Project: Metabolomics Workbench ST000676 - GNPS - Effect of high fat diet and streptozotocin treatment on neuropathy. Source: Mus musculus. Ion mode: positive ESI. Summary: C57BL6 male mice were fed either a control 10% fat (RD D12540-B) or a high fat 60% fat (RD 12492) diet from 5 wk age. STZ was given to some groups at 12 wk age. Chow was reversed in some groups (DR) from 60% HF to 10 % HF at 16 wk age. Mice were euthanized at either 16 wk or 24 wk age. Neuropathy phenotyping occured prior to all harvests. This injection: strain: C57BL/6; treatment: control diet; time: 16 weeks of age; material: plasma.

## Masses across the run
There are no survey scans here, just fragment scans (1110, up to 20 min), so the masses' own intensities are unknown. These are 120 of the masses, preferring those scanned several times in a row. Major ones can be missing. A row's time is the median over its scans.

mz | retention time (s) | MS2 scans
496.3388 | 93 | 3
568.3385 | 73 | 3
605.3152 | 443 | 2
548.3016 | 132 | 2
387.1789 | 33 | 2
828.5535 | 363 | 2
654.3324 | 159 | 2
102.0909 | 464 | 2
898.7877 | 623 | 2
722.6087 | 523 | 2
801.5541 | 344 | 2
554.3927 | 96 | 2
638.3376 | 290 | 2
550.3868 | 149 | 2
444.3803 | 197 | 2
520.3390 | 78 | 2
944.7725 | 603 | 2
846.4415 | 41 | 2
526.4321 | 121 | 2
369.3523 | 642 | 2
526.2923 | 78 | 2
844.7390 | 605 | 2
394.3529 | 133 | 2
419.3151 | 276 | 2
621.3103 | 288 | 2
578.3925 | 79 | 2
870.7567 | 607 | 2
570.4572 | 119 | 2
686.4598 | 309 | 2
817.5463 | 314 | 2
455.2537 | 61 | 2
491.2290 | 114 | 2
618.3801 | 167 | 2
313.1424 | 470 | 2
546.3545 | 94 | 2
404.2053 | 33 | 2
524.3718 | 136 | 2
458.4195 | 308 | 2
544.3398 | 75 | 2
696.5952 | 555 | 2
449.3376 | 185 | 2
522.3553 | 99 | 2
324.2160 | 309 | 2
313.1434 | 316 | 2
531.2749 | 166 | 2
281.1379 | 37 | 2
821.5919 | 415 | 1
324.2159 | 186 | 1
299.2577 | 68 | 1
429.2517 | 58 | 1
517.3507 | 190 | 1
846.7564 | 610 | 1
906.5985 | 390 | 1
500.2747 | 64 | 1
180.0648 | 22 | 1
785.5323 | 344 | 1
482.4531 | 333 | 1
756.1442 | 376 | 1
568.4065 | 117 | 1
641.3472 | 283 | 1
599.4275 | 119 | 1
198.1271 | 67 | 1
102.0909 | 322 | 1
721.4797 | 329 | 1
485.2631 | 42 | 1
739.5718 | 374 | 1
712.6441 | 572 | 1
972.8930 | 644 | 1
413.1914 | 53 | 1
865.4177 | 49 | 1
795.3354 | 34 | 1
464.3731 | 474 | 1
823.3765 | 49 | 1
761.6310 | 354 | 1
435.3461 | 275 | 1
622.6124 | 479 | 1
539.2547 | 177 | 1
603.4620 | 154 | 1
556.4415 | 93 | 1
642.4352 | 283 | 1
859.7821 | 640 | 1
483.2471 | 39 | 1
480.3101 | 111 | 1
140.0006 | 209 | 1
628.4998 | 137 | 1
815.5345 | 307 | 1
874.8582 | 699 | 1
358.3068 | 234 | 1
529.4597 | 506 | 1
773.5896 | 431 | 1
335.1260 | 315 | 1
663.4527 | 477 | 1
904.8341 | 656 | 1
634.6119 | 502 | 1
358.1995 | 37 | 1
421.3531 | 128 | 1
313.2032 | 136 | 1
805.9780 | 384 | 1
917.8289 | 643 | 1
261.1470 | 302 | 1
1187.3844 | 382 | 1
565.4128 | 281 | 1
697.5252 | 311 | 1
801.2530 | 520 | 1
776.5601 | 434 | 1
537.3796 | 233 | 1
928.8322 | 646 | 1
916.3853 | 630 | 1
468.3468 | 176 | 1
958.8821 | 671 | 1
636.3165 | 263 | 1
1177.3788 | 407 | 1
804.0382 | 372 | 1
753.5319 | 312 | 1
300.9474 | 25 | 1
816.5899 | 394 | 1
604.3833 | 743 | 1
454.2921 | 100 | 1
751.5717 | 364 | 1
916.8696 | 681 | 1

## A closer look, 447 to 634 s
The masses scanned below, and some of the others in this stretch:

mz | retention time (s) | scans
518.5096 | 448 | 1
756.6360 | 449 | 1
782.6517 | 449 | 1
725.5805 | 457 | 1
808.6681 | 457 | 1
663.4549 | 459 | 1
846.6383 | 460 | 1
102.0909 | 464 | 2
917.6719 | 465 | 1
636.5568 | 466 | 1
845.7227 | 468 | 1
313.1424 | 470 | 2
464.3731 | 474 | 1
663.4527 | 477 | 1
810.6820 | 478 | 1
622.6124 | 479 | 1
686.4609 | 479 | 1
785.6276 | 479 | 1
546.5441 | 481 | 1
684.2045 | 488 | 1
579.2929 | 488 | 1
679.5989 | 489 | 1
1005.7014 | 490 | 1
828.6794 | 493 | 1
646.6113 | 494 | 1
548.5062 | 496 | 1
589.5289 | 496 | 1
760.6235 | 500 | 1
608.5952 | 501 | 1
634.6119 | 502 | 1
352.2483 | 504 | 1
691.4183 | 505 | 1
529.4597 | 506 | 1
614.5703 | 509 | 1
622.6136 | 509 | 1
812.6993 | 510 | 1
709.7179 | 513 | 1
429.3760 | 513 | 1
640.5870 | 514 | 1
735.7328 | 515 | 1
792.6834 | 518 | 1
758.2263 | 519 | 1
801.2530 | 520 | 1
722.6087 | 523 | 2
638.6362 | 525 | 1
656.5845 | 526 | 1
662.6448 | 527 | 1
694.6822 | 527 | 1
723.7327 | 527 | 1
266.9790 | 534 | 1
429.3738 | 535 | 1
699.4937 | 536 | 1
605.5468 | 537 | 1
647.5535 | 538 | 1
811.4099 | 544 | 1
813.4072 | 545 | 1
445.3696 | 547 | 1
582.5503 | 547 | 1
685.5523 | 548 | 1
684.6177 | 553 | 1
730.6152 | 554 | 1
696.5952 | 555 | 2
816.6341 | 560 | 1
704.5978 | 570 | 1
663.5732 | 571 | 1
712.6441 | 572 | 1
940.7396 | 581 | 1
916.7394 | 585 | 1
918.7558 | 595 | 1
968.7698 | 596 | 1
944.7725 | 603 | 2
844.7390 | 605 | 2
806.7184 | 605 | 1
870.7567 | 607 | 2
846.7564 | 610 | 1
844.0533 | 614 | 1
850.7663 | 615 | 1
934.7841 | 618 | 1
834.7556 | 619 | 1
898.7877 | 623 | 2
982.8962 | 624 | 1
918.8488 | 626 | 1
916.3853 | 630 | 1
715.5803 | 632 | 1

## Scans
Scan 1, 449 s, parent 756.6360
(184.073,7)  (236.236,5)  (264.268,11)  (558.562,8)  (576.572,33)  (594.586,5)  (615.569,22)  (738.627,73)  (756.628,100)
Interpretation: C44H86NO8+; most likely C44H85NO8 as [M+H]+. No structure assigned. Likely class: Sphingolipids.
Annotated peaks: 236.236 C16H30N+; 264.268 C18H34N+; 558.562 C38H72NO+; 576.572 C38H74NO2+; 615.569 C41H75O3+; 738.627 C44H84NO7+; 756.628 C44H86NO8+ (precursor)

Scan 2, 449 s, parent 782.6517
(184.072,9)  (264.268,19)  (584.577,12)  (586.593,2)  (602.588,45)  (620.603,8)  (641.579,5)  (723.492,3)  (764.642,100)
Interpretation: C46H88NO8+; most likely C46H87NO8 as [M+H]+. No structure assigned. Likely class: Sphingolipids.
Annotated peaks: 264.268 C18H34N+; 584.577 C40H74NO+; 602.588 C40H76NO2+; 764.642 C46H86NO7+

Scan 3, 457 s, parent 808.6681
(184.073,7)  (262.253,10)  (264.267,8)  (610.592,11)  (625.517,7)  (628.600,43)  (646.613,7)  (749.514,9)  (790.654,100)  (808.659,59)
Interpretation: C48H90NO8+; most likely C48H89NO8 as [M+H]+. No structure assigned.
Annotated peaks: 262.253 C18H32N+; 264.267 C18H34N+; 610.592 C42H76NO+; 628.600 C42H78NO2+; 646.613 C42H80NO3+; 790.654 C48H88NO7+; 808.659 C48H90NO8+ (precursor)

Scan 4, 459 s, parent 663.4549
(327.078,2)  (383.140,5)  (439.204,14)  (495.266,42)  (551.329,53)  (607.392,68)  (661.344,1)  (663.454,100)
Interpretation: Tris(2,4-di-tert-butylphenyl)phosphate, C42H63O4P, [M+H]+, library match (level 2). SMILES CC(C)(C)c1ccc(OP(=O)(Oc2ccc(C(C)(C)C)cc2C(C)(C)C)Oc2ccc(C(C)(C)C)cc2C(C)(C)C)c(C(C)(C)C)c1 A positional isomer or stereoisomer could give the same spectrum. Compound class: Organic acids and derivatives > Organic phosphoric acids and derivatives.
Annotated peaks: 383.140 C22H24O4P+; 439.204 C26H32O4P+; 495.266 C30H40O4P+; 551.329 C34H48O4P+; 607.392 C38H56O4P+; 663.454 C42H64O4P+ (precursor)

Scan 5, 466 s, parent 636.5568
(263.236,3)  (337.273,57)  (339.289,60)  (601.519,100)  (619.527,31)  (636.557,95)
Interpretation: [M+NH4]+ of DG 18:1_18:2, C39H70O5 (rule-based lipid annotation). Chain lengths come from the fragments; sn-positions and double-bond positions are open.
Annotated peaks: 337.273 C21H37O3+; 339.289 C21H39O3+; 601.519 C39H69O4+; 619.527 C39H71O5+; 636.557 C39H74NO5+ (precursor)

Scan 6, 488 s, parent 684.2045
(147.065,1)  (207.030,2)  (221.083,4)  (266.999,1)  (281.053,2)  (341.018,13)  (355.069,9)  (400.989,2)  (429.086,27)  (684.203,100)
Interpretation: Likely siloxane background ion.

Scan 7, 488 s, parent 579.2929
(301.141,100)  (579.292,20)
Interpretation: Best ion formula, uncertain: C32H44NaO8+.

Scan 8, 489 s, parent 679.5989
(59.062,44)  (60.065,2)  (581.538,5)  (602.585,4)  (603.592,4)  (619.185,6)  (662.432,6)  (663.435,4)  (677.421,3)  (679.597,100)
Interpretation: Ion formula C41H79N2O5+; adduct and structure open. This ion alone may not settle the call.

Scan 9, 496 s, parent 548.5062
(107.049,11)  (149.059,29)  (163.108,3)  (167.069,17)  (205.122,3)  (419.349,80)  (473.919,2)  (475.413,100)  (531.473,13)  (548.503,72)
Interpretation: Likely Irganox 1076, CCCCCCCCCCCCCCCCCCOC(=O)CCc1cc(C(C)(C)C)c(O)c(C(C)(C)C)c1 or a close isomer (C35H62O3, [M+NH4]+). Likely class: Fatty Acyls.
Annotated peaks: 107.049 C7H7O+; 149.059 C9H9O2+; 167.069 C9H11O3+; 419.349 C27H47O3+; 475.413 C31H55O3+; 531.473 C35H63O3+; 548.503 C35H66NO3+ (precursor)

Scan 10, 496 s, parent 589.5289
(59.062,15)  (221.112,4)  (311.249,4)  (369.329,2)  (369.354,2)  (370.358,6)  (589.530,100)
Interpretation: Best ion formula, uncertain: C37H69N2O3+. This ion alone may not settle the call.

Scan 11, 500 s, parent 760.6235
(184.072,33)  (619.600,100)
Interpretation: Ion formula C43H87NO7P+; adduct and structure open. Likely class: Glycerophospholipids.
Annotated peaks: 184.072 C5H15NO4P+; 619.600 C41H79O3+

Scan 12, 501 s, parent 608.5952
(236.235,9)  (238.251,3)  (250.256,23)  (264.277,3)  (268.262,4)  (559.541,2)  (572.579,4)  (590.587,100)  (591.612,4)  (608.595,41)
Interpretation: A weak lead: Cer 39:1;O2, C39H77NO3, [M+H]+.
Annotated peaks: 236.235 C16H30N+; 268.262 C17H34NO+; 572.579 C39H74NO+; 590.587 C39H76NO2+; 608.595 C39H78NO3+ (precursor)

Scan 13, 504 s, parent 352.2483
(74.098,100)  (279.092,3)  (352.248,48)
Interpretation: Best ion formula, uncertain: C20H34NO4+. The call may need more than this one scan.

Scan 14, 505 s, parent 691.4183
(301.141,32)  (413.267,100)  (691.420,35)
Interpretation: Best ion formula, uncertain: C40H60NaO8+. This scan alone may not settle the call.
Possible structures for C40H60O8 [M+Na]+ (probability): CCC(C)C(=O)c1c(O)c(CC=C(C)C)c(O)c(C(CCCCC(C)C)c2c(O)c(CC=C(C)C)c(O)c(C(O)C(C)CC)c2O)c1O (in silico) (0.11); something else (0.89)

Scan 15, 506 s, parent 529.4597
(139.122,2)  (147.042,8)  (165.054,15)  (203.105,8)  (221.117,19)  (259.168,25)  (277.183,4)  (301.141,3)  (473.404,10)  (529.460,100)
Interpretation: [M+H]+ of C35H60O3; a weak lead is CCCCCCCCCCCCCCCCCCOC(=O)C=Cc1cc(C(C)(C)C)c(O)c(C(C)(C)C)c1 or something close to it. This scan alone may not settle the call.
Annotated peaks: 165.054 C9H9O3+; 221.117 C13H17O3+; 259.168 C17H23O2+; 529.460 C35H61O3+ (precursor)

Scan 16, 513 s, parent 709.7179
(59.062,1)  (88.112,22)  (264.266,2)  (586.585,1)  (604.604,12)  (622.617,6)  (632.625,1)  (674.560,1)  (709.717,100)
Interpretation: Low-mass fragments fit 88.112 C5H14N+. Ranked ion formulas (unconfirmed): C45H93N2O3+ 0.23. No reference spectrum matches.

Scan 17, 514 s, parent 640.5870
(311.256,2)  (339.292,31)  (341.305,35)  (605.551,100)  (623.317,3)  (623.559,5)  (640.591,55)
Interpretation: Ion formula C39H78NO5+; adduct and structure open. Likely class: Glycerolipids.
Annotated peaks: 339.292 C24H37N+•; 341.305 C21H41O3+; 605.551 C39H73O4+; 623.559 C39H75O5+; 640.591 C39H78NO5+ (precursor)

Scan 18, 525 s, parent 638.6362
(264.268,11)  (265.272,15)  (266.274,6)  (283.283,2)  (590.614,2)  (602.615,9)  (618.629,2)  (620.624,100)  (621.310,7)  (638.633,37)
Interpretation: Ion formula C41H82NO3+; adduct and structure open. The selected precursor is its M+2 isotope peak.

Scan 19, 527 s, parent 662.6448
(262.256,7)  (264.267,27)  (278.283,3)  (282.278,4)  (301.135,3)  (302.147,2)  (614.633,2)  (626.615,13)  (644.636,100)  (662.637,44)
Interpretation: Losses from the precursor: H2O to 644.636. Ranked ion formulas (unconfirmed): C43H84NO3+ 0.95. The first would be C43H83NO3 as [M+H]+. Under C43H84NO3+: assigned product ions: 644.636 C43H82NO2+, 282.278 C18H36NO+, 264.267 C18H34N+. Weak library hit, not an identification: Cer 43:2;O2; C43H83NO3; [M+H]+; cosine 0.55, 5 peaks.

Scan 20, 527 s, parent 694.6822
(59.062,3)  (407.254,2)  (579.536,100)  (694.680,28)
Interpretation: Likely inorganic or metal-containing ion.

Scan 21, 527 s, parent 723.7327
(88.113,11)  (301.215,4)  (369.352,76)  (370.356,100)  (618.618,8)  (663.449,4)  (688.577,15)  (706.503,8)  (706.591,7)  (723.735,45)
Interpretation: Low-mass fragments fit 88.113 C5H14N+. Ranked ion formulas (unconfirmed): C46H95N2O3+ 0.36. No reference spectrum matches.

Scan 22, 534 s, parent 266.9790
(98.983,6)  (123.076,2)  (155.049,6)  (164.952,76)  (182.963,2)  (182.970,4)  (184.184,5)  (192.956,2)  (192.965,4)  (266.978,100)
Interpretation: Likely inorganic or metal-containing ion.

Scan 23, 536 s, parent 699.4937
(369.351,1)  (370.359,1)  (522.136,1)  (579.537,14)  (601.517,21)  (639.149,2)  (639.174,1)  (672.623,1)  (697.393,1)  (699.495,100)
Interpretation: A weak lead: PA 34:0, C37H73O8P, [M+Na]+. The call may need more than this one scan.
Annotated peaks: 601.517 C37H70NaO4+; 699.495 C37H73NaO8P+ (precursor)

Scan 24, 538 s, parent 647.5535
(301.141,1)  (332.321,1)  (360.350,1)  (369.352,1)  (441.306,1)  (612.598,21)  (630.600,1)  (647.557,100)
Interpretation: Best ion formula, uncertain: C39H76NaO5+.

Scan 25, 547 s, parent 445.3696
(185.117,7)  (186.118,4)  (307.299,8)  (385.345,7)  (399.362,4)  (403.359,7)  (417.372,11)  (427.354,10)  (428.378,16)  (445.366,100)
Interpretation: Best ion formula, uncertain: C29H49O3+. The call may need more than this one scan.
Annotated peaks: 185.117 C10H17O3+; 307.299 C21H39O+; 385.345 C27H45O+; 399.362 C28H47O+; 417.372 C28H49O2+; 427.354 C29H47O2+; 445.366 C29H49O3+ (precursor)

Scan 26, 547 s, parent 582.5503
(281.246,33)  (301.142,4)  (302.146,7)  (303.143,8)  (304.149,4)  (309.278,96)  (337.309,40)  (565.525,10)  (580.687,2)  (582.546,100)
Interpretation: C36H72NO4+; most likely C36H68O4 as [M+NH4]+. No structure assigned.
Annotated peaks: 281.246 C18H33O2+; 309.278 C20H37O2+; 337.309 C22H41O2+; 582.546 C36H72NO4+ (precursor)

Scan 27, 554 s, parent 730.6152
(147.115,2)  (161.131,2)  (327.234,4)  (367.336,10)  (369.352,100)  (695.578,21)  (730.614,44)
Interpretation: Likely the lipid CE 22:6;O (C49H76O3, [M+NH4]+).
Annotated peaks: 367.336 C27H43+; 369.352 C27H45+; 695.578 C49H75O2+; 730.614 C49H80NO3+ (precursor)

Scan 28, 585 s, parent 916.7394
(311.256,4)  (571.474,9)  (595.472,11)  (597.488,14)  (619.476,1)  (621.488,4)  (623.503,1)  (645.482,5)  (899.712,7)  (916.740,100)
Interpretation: Ion formula C59H98NO6+; adduct and structure open. Likely class: Glycerolipids.
Annotated peaks: 311.256 C19H35O3+; 595.472 C39H63O4+; 597.488 C39H65O4+; 621.488 C41H65O4+; 623.503 C41H67O4+; 899.712 C59H95O6+; 916.740 C59H98NO6+ (precursor)

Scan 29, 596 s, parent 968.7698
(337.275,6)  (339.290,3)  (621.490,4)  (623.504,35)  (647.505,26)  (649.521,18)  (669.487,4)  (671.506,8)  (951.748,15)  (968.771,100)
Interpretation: Ion formula C63H102NO6+; adduct and structure open. Likely class: Glycerolipids.
Annotated peaks: 337.275 C21H37O3+; 339.290 C21H39O3+; 623.504 C41H67O4+; 647.505 C43H67O4+; 669.487 C45H65O4+; 671.506 C45H67O4+; 951.748 C63H99O6+; 968.771 C63H102NO6+ (precursor)

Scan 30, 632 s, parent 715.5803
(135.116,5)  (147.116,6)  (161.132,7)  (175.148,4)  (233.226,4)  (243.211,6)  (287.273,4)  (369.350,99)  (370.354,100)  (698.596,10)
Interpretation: Low-mass fragments fit 161.132 C12H17+, 147.116 C11H15+. No formula scored well. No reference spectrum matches.

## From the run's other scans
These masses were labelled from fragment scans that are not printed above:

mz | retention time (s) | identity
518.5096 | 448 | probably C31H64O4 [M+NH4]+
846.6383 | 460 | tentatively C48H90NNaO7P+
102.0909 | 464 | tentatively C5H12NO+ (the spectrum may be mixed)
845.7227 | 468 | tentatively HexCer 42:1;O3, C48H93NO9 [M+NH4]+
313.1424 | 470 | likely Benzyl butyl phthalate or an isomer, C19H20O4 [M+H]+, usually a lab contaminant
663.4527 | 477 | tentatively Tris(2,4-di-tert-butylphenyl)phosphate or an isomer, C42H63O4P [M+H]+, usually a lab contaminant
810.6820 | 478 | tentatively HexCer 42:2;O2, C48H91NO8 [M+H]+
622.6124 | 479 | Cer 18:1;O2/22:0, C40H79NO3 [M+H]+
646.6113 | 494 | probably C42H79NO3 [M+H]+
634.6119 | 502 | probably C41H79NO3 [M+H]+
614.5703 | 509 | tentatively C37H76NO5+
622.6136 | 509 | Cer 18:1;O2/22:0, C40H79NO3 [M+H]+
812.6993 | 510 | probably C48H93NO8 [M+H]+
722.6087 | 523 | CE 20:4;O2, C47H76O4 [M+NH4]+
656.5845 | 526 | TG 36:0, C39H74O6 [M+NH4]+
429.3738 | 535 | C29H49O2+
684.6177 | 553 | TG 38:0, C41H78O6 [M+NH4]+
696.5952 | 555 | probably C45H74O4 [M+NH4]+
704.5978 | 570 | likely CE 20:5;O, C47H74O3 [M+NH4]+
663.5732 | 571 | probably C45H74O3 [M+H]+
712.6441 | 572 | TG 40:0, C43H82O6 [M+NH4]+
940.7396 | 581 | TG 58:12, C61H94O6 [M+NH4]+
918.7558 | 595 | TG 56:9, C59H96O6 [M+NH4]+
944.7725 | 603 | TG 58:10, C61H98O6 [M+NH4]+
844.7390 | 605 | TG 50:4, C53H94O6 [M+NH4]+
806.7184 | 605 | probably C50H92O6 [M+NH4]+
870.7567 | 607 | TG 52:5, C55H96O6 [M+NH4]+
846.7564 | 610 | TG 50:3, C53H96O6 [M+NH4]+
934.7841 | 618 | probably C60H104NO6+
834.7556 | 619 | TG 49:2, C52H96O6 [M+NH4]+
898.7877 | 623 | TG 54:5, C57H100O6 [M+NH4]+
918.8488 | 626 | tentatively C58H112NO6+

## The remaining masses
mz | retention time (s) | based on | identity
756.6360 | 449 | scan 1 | probably C44H85NO8 [M+H]+
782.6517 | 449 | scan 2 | probably C46H87NO8 [M+H]+
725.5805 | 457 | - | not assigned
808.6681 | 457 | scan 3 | probably C48H89NO8 [M+H]+
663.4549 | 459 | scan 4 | putatively Tris(2,4-di-tert-butylphenyl)phosphate, C42H63O4P [M+H]+, usually a lab contaminant
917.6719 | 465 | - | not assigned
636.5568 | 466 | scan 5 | DG 18:1_18:2, C39H70O5 [M+NH4]+
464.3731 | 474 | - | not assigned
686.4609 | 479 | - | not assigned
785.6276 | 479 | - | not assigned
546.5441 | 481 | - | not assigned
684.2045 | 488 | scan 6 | probably a siloxane background ion
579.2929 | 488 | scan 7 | tentatively C32H44NaO8+
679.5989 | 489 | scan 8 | probably C41H79N2O5+
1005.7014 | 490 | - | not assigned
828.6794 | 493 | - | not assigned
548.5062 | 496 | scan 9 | likely Irganox 1076 or an isomer, C35H62O3 [M+NH4]+, usually a lab contaminant
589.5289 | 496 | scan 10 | tentatively C37H69N2O3+
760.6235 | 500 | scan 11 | C43H87NO7P+
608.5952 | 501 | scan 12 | tentatively Cer 39:1;O2, C39H77NO3 [M+H]+
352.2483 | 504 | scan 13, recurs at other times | tentatively C20H34NO4+ (perhaps background, or a peak's tail)
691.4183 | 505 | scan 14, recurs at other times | tentatively C40H60NaO8+ (perhaps background, or a peak's tail)
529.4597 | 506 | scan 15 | tentatively CCCCCCCCCCCCCCCCCCOC(=O)C=Cc1cc(C(C)(C)C)c(O)c(C(C)(C)C)c1 or an isomer, C35H60O3 [M+H]+, usually a lab contaminant
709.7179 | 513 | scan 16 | not assigned
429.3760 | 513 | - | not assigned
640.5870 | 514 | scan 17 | C39H78NO5+
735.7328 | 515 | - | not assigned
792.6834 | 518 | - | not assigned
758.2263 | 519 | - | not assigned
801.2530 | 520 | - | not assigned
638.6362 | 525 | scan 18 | perhaps an isotope peak of C41H82NO3+
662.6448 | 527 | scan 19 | not assigned
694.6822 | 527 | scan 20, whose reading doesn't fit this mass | not assigned
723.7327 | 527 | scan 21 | not assigned
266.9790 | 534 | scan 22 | probably an inorganic or metal-containing ion
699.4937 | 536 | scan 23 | tentatively PA 34:0, C37H73O8P [M+Na]+
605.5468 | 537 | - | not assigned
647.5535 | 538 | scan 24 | tentatively C39H76NaO5+
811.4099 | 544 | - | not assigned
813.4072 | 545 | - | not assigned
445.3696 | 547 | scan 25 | tentatively C29H49O3+
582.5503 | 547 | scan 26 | probably C36H68O4 [M+NH4]+
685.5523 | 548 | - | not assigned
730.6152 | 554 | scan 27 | likely CE 22:6;O, C49H76O3 [M+NH4]+
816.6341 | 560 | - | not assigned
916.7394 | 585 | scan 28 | C59H98NO6+
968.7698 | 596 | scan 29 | C63H102NO6+
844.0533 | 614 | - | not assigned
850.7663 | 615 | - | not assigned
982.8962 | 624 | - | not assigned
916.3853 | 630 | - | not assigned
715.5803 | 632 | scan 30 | not assigned